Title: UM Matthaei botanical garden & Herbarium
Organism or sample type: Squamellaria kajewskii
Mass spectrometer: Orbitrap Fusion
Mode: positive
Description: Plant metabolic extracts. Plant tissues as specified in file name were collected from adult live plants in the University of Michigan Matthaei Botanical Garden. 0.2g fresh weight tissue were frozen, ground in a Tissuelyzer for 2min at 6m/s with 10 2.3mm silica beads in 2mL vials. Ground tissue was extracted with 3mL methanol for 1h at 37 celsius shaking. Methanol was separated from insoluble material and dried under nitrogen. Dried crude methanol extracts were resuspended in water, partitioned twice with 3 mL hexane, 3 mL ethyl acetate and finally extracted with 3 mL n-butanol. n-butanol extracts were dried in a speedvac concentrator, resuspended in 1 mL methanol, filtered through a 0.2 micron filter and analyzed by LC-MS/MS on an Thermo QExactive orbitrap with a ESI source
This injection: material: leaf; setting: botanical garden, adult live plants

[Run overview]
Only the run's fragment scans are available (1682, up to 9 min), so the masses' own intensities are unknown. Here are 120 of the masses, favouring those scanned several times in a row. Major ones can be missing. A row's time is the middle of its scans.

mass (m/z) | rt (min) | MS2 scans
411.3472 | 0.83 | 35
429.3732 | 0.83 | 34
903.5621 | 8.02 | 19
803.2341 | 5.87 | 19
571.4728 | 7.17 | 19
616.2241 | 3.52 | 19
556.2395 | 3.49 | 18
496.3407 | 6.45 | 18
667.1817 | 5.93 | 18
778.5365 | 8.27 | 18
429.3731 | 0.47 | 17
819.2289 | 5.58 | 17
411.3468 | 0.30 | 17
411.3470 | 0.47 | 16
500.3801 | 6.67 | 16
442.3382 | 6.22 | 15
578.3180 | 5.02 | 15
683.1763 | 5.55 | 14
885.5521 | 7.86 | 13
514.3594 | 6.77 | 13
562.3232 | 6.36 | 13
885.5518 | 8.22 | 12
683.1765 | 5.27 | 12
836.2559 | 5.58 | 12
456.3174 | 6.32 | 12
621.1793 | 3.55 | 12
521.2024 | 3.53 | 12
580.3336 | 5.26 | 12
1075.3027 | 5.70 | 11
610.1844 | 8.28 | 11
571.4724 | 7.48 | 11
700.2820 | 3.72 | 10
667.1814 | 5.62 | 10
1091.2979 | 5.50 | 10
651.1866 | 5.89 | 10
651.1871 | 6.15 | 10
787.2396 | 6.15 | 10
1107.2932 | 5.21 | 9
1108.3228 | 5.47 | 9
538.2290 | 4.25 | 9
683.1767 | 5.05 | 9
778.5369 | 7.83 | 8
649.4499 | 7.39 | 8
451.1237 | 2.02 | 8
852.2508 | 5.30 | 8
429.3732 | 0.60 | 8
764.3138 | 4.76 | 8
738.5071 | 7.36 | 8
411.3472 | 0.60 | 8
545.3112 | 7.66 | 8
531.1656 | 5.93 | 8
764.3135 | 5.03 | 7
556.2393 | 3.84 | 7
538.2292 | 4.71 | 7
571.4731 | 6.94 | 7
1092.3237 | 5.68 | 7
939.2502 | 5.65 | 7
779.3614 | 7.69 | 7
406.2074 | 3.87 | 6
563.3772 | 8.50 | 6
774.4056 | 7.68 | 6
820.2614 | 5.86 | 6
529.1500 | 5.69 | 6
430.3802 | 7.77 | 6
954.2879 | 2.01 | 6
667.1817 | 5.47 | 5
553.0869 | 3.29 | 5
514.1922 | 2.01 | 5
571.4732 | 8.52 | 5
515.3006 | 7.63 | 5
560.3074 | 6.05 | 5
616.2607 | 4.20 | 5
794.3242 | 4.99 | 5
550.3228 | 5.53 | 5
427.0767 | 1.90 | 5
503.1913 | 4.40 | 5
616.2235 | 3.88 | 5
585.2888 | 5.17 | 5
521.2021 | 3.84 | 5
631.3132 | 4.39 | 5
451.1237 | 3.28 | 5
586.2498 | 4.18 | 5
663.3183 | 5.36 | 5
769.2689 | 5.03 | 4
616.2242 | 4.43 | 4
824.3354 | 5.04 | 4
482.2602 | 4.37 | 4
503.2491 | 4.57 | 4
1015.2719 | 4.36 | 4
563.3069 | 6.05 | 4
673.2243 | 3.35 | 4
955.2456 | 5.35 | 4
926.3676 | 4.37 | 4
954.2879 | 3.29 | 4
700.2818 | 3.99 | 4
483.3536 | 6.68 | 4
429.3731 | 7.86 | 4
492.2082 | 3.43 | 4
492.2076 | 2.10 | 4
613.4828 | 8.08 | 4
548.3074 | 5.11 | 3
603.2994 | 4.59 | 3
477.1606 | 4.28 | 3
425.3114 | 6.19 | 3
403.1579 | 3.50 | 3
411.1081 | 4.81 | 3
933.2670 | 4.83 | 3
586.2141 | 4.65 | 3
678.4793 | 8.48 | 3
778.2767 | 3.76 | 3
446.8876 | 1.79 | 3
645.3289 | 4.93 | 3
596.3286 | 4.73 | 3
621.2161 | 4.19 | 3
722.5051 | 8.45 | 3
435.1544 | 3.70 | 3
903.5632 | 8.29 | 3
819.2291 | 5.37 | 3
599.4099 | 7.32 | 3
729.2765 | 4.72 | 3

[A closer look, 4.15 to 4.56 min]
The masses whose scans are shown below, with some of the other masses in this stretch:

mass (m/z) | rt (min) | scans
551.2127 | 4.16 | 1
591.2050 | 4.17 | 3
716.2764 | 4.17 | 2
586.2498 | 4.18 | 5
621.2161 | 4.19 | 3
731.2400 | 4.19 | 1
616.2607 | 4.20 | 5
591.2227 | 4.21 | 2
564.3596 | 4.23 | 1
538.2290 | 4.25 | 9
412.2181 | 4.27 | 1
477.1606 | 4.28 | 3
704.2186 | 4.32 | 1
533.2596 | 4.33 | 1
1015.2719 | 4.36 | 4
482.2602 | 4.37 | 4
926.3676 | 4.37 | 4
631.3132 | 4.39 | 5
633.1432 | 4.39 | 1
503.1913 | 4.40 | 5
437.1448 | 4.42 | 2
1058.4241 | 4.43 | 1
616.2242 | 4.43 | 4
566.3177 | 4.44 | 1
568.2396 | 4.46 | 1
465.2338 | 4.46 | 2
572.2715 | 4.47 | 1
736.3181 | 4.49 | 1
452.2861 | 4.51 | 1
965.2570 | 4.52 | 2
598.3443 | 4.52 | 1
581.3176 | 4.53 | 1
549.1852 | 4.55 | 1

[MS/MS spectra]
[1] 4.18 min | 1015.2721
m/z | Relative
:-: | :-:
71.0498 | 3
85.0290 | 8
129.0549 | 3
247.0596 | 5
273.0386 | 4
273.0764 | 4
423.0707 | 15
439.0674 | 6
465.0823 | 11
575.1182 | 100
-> C45H52NaO25+; most likely C45H52O25 as [M+Na]+. No structure assigned. This ion alone may not settle the call.
Peak assignments:
  m/z 465.0823 C24H17O10+
  m/z 439.0674 C22H15O10+
  m/z 423.0707 C22H15O9+
  m/z 247.0596 C13H11O5+
  m/z 85.0290 C4H5O2+

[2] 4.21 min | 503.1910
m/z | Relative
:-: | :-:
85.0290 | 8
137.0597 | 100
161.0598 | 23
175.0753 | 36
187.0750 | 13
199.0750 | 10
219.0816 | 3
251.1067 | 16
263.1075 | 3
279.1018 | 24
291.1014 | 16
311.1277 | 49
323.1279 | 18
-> The ion is C26H31O10+.
Peak assignments:
  m/z 323.1279 C20H19O4+
  m/z 311.1277 C19H19O4+
  m/z 291.1014 C19H15O3+
  m/z 279.1018 C18H15O3+
  m/z 251.1067 C17H15O2+
  m/z 199.0750 C13H11O2+
  m/z 187.0750 C12H11O2+
  m/z 175.0753 C11H11O2+
  m/z 161.0598 C10H9O2+
  m/z 137.0597 C8H9O2+
  m/z 85.0290 C4H5O2+

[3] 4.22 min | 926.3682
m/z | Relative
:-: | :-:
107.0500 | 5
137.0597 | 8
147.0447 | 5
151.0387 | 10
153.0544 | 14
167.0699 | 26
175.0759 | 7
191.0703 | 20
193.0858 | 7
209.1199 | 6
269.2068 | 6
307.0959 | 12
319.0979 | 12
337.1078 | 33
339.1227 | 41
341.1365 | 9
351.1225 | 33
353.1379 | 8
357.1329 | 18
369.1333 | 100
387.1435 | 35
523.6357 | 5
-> C43H60NO21+; most likely C43H56O21 as [M+NH4]+. No structure assigned.
Peak assignments:
  m/z 387.1435 C21H23O7+
  m/z 369.1333 C21H21O6+
  m/z 357.1329 C20H21O6+
  m/z 353.1379 C21H21O5+
  m/z 351.1225 C21H19O5+
  m/z 339.1227 C20H19O5+
  m/z 337.1078 C20H17O5+
  m/z 307.0959 C19H15O4+
  m/z 193.0858 C11H13O3+
  m/z 191.0703 C11H11O3+
  m/z 175.0759 C11H11O2+
  m/z 167.0699 C9H11O3+
  m/z 153.0544 C8H9O3+
  m/z 151.0387 C8H7O3+
  m/z 147.0447 C9H7O2+
  m/z 137.0597 C8H9O2+
  m/z 107.0500 C7H7O+

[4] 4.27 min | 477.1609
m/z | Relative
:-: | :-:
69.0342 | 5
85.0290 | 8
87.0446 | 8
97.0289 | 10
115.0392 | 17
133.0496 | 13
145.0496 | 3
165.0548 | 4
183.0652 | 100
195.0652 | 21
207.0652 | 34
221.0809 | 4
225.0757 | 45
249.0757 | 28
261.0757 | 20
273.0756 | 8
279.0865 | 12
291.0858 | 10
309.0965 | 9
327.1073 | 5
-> [M+H]+ of C20H28O13; a weak lead is COc1cc(OC2OC(COC3OCC(O)(CO)C3O)C(O)C(O)C2O)cc(O)c1C(C)=O or something close to it. Likely class: Organooxygen compounds.
Peak assignments:
  m/z 327.1073 C15H19O8+
  m/z 309.0965 C15H17O7+
  m/z 279.0865 C14H15O6+
  m/z 261.0757 C14H13O5+
  m/z 249.0757 C13H13O5+
  m/z 225.0757 C11H13O5+
  m/z 221.0809 C12H13O4+
  m/z 207.0652 C11H11O4+
  m/z 195.0652 C10H11O4+
  m/z 183.0652 C9H11O4+
  m/z 133.0496 C5H9O4+
  m/z 115.0392 C5H7O3+
  m/z 97.0289 C5H5O2+
  m/z 87.0446 C4H7O2+
  m/z 85.0290 C4H5O2+
  m/z 69.0342 C4H5O+

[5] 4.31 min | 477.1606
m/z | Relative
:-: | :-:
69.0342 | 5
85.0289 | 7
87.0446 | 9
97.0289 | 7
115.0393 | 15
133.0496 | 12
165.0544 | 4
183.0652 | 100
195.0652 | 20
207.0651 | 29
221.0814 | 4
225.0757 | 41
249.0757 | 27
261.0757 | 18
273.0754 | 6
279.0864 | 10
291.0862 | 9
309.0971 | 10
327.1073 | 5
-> [M+H]+ of C20H28O13; a weak lead is COc1cc(OC2OC(COC3OCC(O)(CO)C3O)C(O)C(O)C2O)cc(O)c1C(C)=O or something close to it. Likely class: Organooxygen compounds.
Peak assignments:
  m/z 327.1073 C15H19O8+
  m/z 309.0971 C15H17O7+
  m/z 279.0864 C14H15O6+
  m/z 261.0757 C14H13O5+
  m/z 249.0757 C13H13O5+
  m/z 225.0757 C11H13O5+
  m/z 207.0651 C11H11O4+
  m/z 195.0652 C10H11O4+
  m/z 183.0652 C9H11O4+
  m/z 133.0496 C5H9O4+
  m/z 115.0393 C5H7O3+
  m/z 97.0289 C5H5O2+
  m/z 87.0446 C4H7O2+
  m/z 85.0289 C4H5O2+
  m/z 69.0342 C4H5O+

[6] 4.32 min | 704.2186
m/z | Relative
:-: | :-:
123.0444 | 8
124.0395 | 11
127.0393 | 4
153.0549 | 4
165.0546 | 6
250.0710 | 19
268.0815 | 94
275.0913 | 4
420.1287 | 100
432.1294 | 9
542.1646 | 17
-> Neutral losses: C6H10O5 to 542.1646. Ranked ion formulas (unconfirmed): C33H38NO16+ 0.67. Under C33H38NO16+: assigned product ions: 542.1646 C27H28NO11+, 432.1294 C21H22NO9+, 420.1287 C20H22NO9+, 268.0815 C12H14NO6+, 250.0710 C12H12NO5+, 165.0546 C9H9O3+, 153.0549 C8H9O3+, 123.0444 C7H7O2+. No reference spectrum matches.

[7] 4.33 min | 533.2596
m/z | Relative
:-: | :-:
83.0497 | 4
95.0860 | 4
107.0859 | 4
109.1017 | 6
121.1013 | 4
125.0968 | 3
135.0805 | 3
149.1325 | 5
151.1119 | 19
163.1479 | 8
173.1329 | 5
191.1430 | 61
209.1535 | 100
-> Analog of Eriojaposide A (CC1=CC(=O)CC(C)(C)C1C=CC(C)OC1OC(COC2OCC(O)C(O)C2O)C(O)C(O)C1O); mass difference +30.0106, +CH2O. Likely C25H40O12, observed as [M+H]+. The link is tentative.
Peak assignments:
  m/z 209.1535 C13H21O2+
  m/z 191.1430 C13H19O+
  m/z 173.1329 C13H17+
  m/z 163.1479 C12H19+
  m/z 151.1119 C10H15O+
  m/z 149.1325 C11H17+
  m/z 135.0805 C9H11O+
  m/z 125.0968 C8H13O+
  m/z 121.1013 C9H13+
  m/z 109.1017 C8H13+
  m/z 107.0859 C8H11+
  m/z 95.0860 C7H11+
  m/z 83.0497 C5H7O+

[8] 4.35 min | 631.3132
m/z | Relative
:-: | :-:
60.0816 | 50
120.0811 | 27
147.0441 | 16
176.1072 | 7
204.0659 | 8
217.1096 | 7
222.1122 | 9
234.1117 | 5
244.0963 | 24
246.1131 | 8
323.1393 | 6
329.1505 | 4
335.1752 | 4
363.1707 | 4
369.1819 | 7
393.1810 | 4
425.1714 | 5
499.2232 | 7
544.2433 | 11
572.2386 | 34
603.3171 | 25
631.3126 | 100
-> Neutral losses: CO to 603.3171, C3H9N to 572.2386. Fragments with one fitting formula: 120.0811 C8H10N+. Commonly read as 120.0811 (phenylalanine immonium), though other structures fit. Formula: undetermined. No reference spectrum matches.

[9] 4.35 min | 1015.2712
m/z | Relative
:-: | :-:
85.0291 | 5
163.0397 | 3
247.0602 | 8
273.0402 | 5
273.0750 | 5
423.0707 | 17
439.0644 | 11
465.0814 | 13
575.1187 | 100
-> C45H52NaO25+; most likely C45H52O25 as [M+Na]+. No structure assigned. Likely class: Flavonoids. This ion alone may not settle the call.
Peak assignments:
  m/z 575.1187 C30H23O12+
  m/z 465.0814 C24H17O10+
  m/z 439.0644 C20H16NaO10+
  m/z 423.0707 C22H15O9+
  m/z 273.0750 C15H13O5+
  m/z 273.0402 C14H9O6+
  m/z 247.0602 C13H11O5+
  m/z 85.0291 C4H5O2+

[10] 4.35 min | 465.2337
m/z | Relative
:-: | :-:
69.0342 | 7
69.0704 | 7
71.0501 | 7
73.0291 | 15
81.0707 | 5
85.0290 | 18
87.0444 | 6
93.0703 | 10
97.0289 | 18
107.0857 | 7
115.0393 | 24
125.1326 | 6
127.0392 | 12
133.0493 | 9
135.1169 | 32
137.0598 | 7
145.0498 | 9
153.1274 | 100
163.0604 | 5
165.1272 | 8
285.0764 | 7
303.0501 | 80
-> The ion is C21H37O11+.
Peak assignments:
  m/z 165.1272 C11H17O+
  m/z 163.0604 C6H11O5+
  m/z 153.1274 C10H17O+
  m/z 145.0498 C6H9O4+
  m/z 137.0598 C8H9O2+
  m/z 135.1169 C10H15+
  m/z 133.0493 C5H9O4+
  m/z 127.0392 C6H7O3+
  m/z 125.1326 C9H17+
  m/z 115.0393 C5H7O3+
  m/z 107.0857 C8H11+
  m/z 97.0289 C5H5O2+
  m/z 93.0703 C7H9+
  m/z 87.0444 C4H7O2+
  m/z 85.0290 C4H5O2+
  m/z 81.0707 C6H9+
  m/z 73.0291 C3H5O2+
  m/z 71.0501 C4H7O+
  m/z 69.0704 C5H9+
  m/z 69.0342 C4H5O+

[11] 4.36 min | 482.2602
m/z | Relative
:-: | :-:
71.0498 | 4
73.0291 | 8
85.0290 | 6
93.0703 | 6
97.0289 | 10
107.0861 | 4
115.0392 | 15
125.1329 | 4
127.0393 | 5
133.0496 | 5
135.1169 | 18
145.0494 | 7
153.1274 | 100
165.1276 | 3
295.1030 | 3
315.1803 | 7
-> C21H40NO11+; most likely C21H36O11 as [M+NH4]+. No structure assigned.
Peak assignments:
  m/z 315.1803 C16H27O6+
  m/z 153.1274 C10H17O+
  m/z 145.0494 C6H9O4+
  m/z 135.1169 C10H15+
  m/z 133.0496 C5H9O4+
  m/z 127.0393 C6H7O3+
  m/z 125.1329 C9H17+
  m/z 115.0392 C5H7O3+
  m/z 107.0861 C8H11+
  m/z 97.0289 C5H5O2+
  m/z 93.0703 C7H9+
  m/z 85.0290 C4H5O2+
  m/z 73.0291 C3H5O2+

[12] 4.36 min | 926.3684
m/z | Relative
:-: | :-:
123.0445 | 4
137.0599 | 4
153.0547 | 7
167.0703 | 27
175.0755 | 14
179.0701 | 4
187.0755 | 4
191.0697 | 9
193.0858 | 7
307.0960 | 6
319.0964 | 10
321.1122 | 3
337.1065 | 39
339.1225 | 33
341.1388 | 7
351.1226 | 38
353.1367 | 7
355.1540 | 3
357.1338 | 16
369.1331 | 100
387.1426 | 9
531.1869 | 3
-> C43H60NO21+; most likely C43H56O21 as [M+NH4]+. No structure assigned.
Peak assignments:
  m/z 369.1331 C21H21O6+
  m/z 357.1338 C20H21O6+
  m/z 351.1226 C21H19O5+
  m/z 341.1388 C20H21O5+
  m/z 339.1225 C20H19O5+
  m/z 337.1065 C20H17O5+
  m/z 319.0964 C20H15O4+
  m/z 307.0960 C19H15O4+
  m/z 193.0858 C11H13O3+
  m/z 191.0697 C11H11O3+
  m/z 175.0755 C11H11O2+
  m/z 167.0703 C9H11O3+
  m/z 153.0547 C8H9O3+
  m/z 137.0599 C8H9O2+
  m/z 123.0445 C7H7O2+

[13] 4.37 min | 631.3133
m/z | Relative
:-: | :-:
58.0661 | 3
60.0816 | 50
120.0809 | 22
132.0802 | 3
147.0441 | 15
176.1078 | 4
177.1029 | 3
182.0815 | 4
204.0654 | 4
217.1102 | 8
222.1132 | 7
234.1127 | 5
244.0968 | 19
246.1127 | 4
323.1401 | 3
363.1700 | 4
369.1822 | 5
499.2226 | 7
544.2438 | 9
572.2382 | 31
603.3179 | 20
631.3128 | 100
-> Neutral losses: CO to 603.3179. Fragments with one fitting formula: 120.0809 C8H10N+. Commonly read as 120.0809 (phenylalanine immonium), though other structures fit. Formula: undetermined. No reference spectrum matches.

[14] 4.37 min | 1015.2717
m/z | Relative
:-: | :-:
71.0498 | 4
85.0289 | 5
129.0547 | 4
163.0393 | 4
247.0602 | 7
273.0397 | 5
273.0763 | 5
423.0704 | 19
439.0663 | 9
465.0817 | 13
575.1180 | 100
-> C45H52NaO25+; most likely C45H52O25 as [M+Na]+. No structure assigned. This ion alone may not settle the call.
Peak assignments:
  m/z 465.0817 C24H17O10+
  m/z 439.0663 C22H15O10+
  m/z 423.0704 C22H15O9+
  m/z 273.0763 C15H13O5+
  m/z 273.0397 C14H9O6+
  m/z 247.0602 C13H11O5+
  m/z 163.0393 C9H7O3+
  m/z 85.0289 C4H5O2+

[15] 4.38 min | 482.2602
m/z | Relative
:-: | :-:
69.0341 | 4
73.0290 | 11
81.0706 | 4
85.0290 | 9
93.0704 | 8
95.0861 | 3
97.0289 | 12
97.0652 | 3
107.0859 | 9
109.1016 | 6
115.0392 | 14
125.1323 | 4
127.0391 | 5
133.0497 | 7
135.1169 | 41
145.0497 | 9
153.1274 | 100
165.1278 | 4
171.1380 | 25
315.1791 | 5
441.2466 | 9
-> C21H40NO11+; most likely C21H36O11 as [M+NH4]+. No structure assigned.
Peak assignments:
  m/z 171.1380 C10H19O2+
  m/z 153.1274 C10H17O+
  m/z 145.0497 C6H9O4+
  m/z 135.1169 C10H15+
  m/z 133.0497 C5H9O4+
  m/z 127.0391 C6H7O3+
  m/z 115.0392 C5H7O3+
  m/z 109.1016 C8H13+
  m/z 107.0859 C8H11+
  m/z 97.0289 C5H5O2+
  m/z 93.0704 C7H9+
  m/z 85.0290 C4H5O2+
  m/z 81.0706 C6H9+
  m/z 73.0290 C3H5O2+

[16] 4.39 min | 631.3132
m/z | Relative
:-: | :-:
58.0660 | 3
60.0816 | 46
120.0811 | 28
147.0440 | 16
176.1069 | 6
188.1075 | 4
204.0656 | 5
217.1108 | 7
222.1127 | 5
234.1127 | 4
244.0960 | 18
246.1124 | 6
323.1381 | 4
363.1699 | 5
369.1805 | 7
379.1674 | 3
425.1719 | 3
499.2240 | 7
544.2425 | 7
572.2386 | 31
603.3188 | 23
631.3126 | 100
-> Neutral losses: CO to 603.3188, C3H9N to 572.2386. Fragments with one fitting formula: 120.0811 C8H10N+. Commonly read as 120.0811 (phenylalanine immonium), though other structures fit. Formula: undetermined. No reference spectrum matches.

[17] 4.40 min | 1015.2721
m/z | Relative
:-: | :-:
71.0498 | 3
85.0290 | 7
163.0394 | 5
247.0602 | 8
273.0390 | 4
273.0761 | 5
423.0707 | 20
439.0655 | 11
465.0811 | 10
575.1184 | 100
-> C45H52NaO25+; most likely C45H52O25 as [M+Na]+. No structure assigned. This ion alone may not settle the call.
Peak assignments:
  m/z 575.1184 C30H23O12+
  m/z 465.0811 C24H17O10+
  m/z 439.0655 C22H15O10+
  m/z 423.0707 C22H15O9+
  m/z 273.0761 C15H13O5+
  m/z 247.0602 C13H11O5+
  m/z 163.0394 C9H7O3+
  m/z 85.0290 C4H5O2+

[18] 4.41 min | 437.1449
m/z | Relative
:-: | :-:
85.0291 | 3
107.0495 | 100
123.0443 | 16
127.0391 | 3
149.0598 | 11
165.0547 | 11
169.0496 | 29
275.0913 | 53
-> [M+H]+ of C21H24O10; a weak lead is Phloridzin, O=C(CCc1ccc(O)cc1)c1c(O)cc(O)cc1OC1OC(CO)C(O)C(O)C1O or something close to it. Likely class: Flavonoids.
Peak assignments:
  m/z 275.0913 C15H15O5+
  m/z 169.0496 C8H9O4+
  m/z 165.0547 C9H9O3+
  m/z 149.0598 C9H9O2+
  m/z 123.0443 C7H7O2+
  m/z 107.0495 C7H7O+

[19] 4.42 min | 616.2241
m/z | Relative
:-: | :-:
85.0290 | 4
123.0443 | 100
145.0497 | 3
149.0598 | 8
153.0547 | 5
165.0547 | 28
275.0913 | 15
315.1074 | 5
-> C27H38NO15+; most likely C27H34O15 as [M+NH4]+. No structure assigned. Likely class: Flavonoids.
Ranked candidates for C27H34O15 [M+NH4]+:
  OCC1OC(Oc2ccc3c(c2)OC(c2ccc(O)c(OC4OC(CO)C(O)C(O)C4O)c2)C(O)C3)C(O)C(O)C1O (in silico), p=9%
  OCC1OC(Oc2ccc3c(c2)OC(c2ccc(OC4OC(CO)C(O)C(O)C4O)c(O)c2)C(O)C3)C(O)C(O)C1O (in silico), p=3%
  none of these, p=88%
Peak assignments:
  m/z 315.1074 C14H19O8+
  m/z 275.0913 C15H15O5+
  m/z 165.0547 C9H9O3+
  m/z 153.0547 C8H9O3+
  m/z 149.0598 C9H9O2+
  m/z 123.0443 C7H7O2+

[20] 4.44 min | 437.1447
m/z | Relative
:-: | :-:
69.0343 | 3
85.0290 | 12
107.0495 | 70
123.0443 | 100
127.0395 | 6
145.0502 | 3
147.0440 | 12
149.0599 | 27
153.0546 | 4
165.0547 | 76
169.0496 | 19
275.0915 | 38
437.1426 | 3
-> [M+H]+ of C21H24O10; a weak lead is Phloridzin, O=C(CCc1ccc(O)cc1)c1c(O)cc(O)cc1OC1OC(CO)C(O)C(O)C1O or something close to it. Likely class: Flavonoids.
Peak assignments:
  m/z 437.1426 C21H25O10+ (precursor)
  m/z 275.0915 C15H15O5+
  m/z 169.0496 C8H9O4+
  m/z 165.0547 C9H9O3+
  m/z 149.0599 C9H9O2+
  m/z 147.0440 C9H7O2+
  m/z 127.0395 C6H7O3+
  m/z 123.0443 C7H7O2+
  m/z 107.0495 C7H7O+
  m/z 85.0290 C4H5O2+

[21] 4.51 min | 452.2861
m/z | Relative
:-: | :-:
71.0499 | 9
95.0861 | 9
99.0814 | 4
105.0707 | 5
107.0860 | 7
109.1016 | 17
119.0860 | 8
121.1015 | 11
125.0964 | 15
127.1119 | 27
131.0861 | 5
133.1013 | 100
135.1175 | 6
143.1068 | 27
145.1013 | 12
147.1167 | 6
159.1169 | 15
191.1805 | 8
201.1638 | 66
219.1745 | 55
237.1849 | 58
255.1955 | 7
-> C21H42NO9+; most likely C21H38O9 as [M+NH4]+. No structure assigned.
Peak assignments:
  m/z 255.1955 C15H27O3+
  m/z 237.1849 C15H25O2+
  m/z 219.1745 C15H23O+
  m/z 201.1638 C15H21+
  m/z 191.1805 C14H23+
  m/z 159.1169 C12H15+
  m/z 147.1167 C11H15+
  m/z 145.1013 C11H13+
  m/z 143.1068 C8H15O2+
  m/z 135.1175 C10H15+
  m/z 133.1013 C10H13+
  m/z 131.0861 C10H11+
  m/z 127.1119 C8H15O+
  m/z 125.0964 C8H13O+
  m/z 121.1015 C9H13+
  m/z 119.0860 C9H11+
  m/z 109.1016 C8H13+
  m/z 107.0860 C8H11+
  m/z 105.0707 C8H9+
  m/z 95.0861 C7H11+
  m/z 71.0499 C4H7O+

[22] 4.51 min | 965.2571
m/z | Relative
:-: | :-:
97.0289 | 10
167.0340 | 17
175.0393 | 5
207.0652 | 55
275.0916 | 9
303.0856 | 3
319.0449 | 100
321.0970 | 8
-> The ion is C43H49O25+. Likely class: Flavonoids.
Peak assignments:
  m/z 321.0970 C16H17O7+
  m/z 319.0449 C15H11O8+
  m/z 275.0916 C15H15O5+
  m/z 207.0652 C11H11O4+
  m/z 175.0393 C10H7O3+
  m/z 167.0340 C8H7O4+
  m/z 97.0289 C5H5O2+

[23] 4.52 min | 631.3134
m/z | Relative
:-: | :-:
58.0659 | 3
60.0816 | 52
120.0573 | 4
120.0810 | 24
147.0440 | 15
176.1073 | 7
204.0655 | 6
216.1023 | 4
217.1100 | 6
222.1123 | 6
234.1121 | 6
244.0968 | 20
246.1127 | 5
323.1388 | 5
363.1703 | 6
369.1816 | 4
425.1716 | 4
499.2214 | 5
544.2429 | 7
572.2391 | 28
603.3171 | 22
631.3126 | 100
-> Neutral losses: CO to 603.3171, C3H9N to 572.2391. Fragments with one fitting formula: 120.0810 C8H10N+. Commonly read as 120.0810 (phenylalanine immonium), though other structures fit. Formula: undetermined. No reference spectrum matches.

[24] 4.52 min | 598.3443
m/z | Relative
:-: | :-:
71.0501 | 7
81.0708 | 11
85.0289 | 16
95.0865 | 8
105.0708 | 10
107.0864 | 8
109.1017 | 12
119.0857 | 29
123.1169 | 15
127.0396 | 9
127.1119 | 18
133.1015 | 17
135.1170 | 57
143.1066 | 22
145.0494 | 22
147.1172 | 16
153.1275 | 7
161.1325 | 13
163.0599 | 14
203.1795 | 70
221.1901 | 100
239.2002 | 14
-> C27H52NO13+; most likely C27H48O13 as [M+NH4]+. No structure assigned.
Peak assignments:
  m/z 239.2002 C15H27O2+
  m/z 221.1901 C15H25O+
  m/z 203.1795 C15H23+
  m/z 163.0599 C6H11O5+
  m/z 161.1325 C12H17+
  m/z 153.1275 C10H17O+
  m/z 147.1172 C11H15+
  m/z 145.0494 C6H9O4+
  m/z 143.1066 C8H15O2+
  m/z 135.1170 C10H15+
  m/z 133.1015 C10H13+
  m/z 127.1119 C8H15O+
  m/z 127.0396 C6H7O3+
  m/z 123.1169 C9H15+
  m/z 119.0857 C9H11+
  m/z 109.1017 C8H13+
  m/z 107.0864 C8H11+
  m/z 105.0708 C8H9+
  m/z 95.0865 C7H11+
  m/z 85.0289 C4H5O2+
  m/z 81.0708 C6H9+
  m/z 71.0501 C4H7O+

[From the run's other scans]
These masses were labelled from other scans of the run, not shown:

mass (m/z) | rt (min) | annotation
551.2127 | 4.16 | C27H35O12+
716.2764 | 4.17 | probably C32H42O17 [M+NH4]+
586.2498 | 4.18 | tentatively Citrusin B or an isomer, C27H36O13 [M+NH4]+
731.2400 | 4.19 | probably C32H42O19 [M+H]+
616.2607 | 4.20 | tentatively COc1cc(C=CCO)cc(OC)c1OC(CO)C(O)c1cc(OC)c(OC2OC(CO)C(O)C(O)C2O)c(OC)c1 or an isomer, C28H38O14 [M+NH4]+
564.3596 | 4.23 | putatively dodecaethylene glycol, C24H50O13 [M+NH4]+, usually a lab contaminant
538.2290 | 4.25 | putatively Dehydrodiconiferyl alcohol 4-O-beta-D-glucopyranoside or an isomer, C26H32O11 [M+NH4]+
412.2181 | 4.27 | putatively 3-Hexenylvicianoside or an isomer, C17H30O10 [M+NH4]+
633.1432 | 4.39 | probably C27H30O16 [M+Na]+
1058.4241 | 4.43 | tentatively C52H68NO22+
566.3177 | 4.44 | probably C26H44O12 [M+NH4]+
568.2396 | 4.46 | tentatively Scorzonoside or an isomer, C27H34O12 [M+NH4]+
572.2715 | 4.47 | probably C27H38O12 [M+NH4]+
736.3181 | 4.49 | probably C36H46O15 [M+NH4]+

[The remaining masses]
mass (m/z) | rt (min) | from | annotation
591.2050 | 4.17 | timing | probably [M+Na]+ of the molecule that gives 586.2498 (tentatively Citrusin B or an isomer)
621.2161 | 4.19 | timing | probably [M+Na]+ of the molecule that gives 616.2607 (C28H38O14)
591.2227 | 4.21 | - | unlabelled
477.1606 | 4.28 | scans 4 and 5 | tentatively COc1cc(OC2OC(COC3OCC(O)(CO)C3O)C(O)C(O)C2O)cc(O)c1C(C)=O or an isomer, C20H28O13 [M+H]+
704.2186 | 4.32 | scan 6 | unlabelled
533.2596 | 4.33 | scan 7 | probably C25H40O12 [M+H]+
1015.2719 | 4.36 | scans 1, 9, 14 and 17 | probably C45H52O25 [M+Na]+
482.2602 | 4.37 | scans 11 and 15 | probably C21H36O11 [M+NH4]+
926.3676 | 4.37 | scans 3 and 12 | probably C43H56O21 [M+NH4]+
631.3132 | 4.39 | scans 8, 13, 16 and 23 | unlabelled
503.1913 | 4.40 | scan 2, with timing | C26H31O10+, though it may just be [M+K]+ of the molecule that gives 482.2602 (C21H36O11)
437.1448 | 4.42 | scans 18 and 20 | tentatively Phloridzin or an isomer, C21H24O10 [M+H]+
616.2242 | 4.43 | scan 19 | probably C27H34O15 [M+NH4]+
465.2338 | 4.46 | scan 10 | C21H37O11+
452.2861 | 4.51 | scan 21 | probably C21H38O9 [M+NH4]+
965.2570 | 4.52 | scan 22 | C43H49O25+
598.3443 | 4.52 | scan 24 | probably C27H48O13 [M+NH4]+
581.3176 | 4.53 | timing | probably [M+H]+ of the molecule that gives 598.3443 (C27H48O13)
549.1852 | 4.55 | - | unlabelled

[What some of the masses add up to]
- At 4.18 min, 2 masses probably come from one molecule, tentatively Citrusin B or an isomer (C27H36O13): 586.2498 [M+NH4]+ and 591.2050 [M+Na]+.
- At 4.20 min, 2 masses probably come from one molecule, tentatively COc1cc(C=CCO)cc(OC)c1OC(CO)C(O)c1cc(OC)c(OC2OC(CO)C(O)C(O)C2O)c(OC)c1 or an isomer (C28H38O14): 616.2607 [M+NH4]+ and 621.2161 [M+Na]+.
- At 4.52 min, 2 masses probably come from one molecule, C27H48O13: 598.3443 [M+NH4]+ and 581.3176 [M+H]+.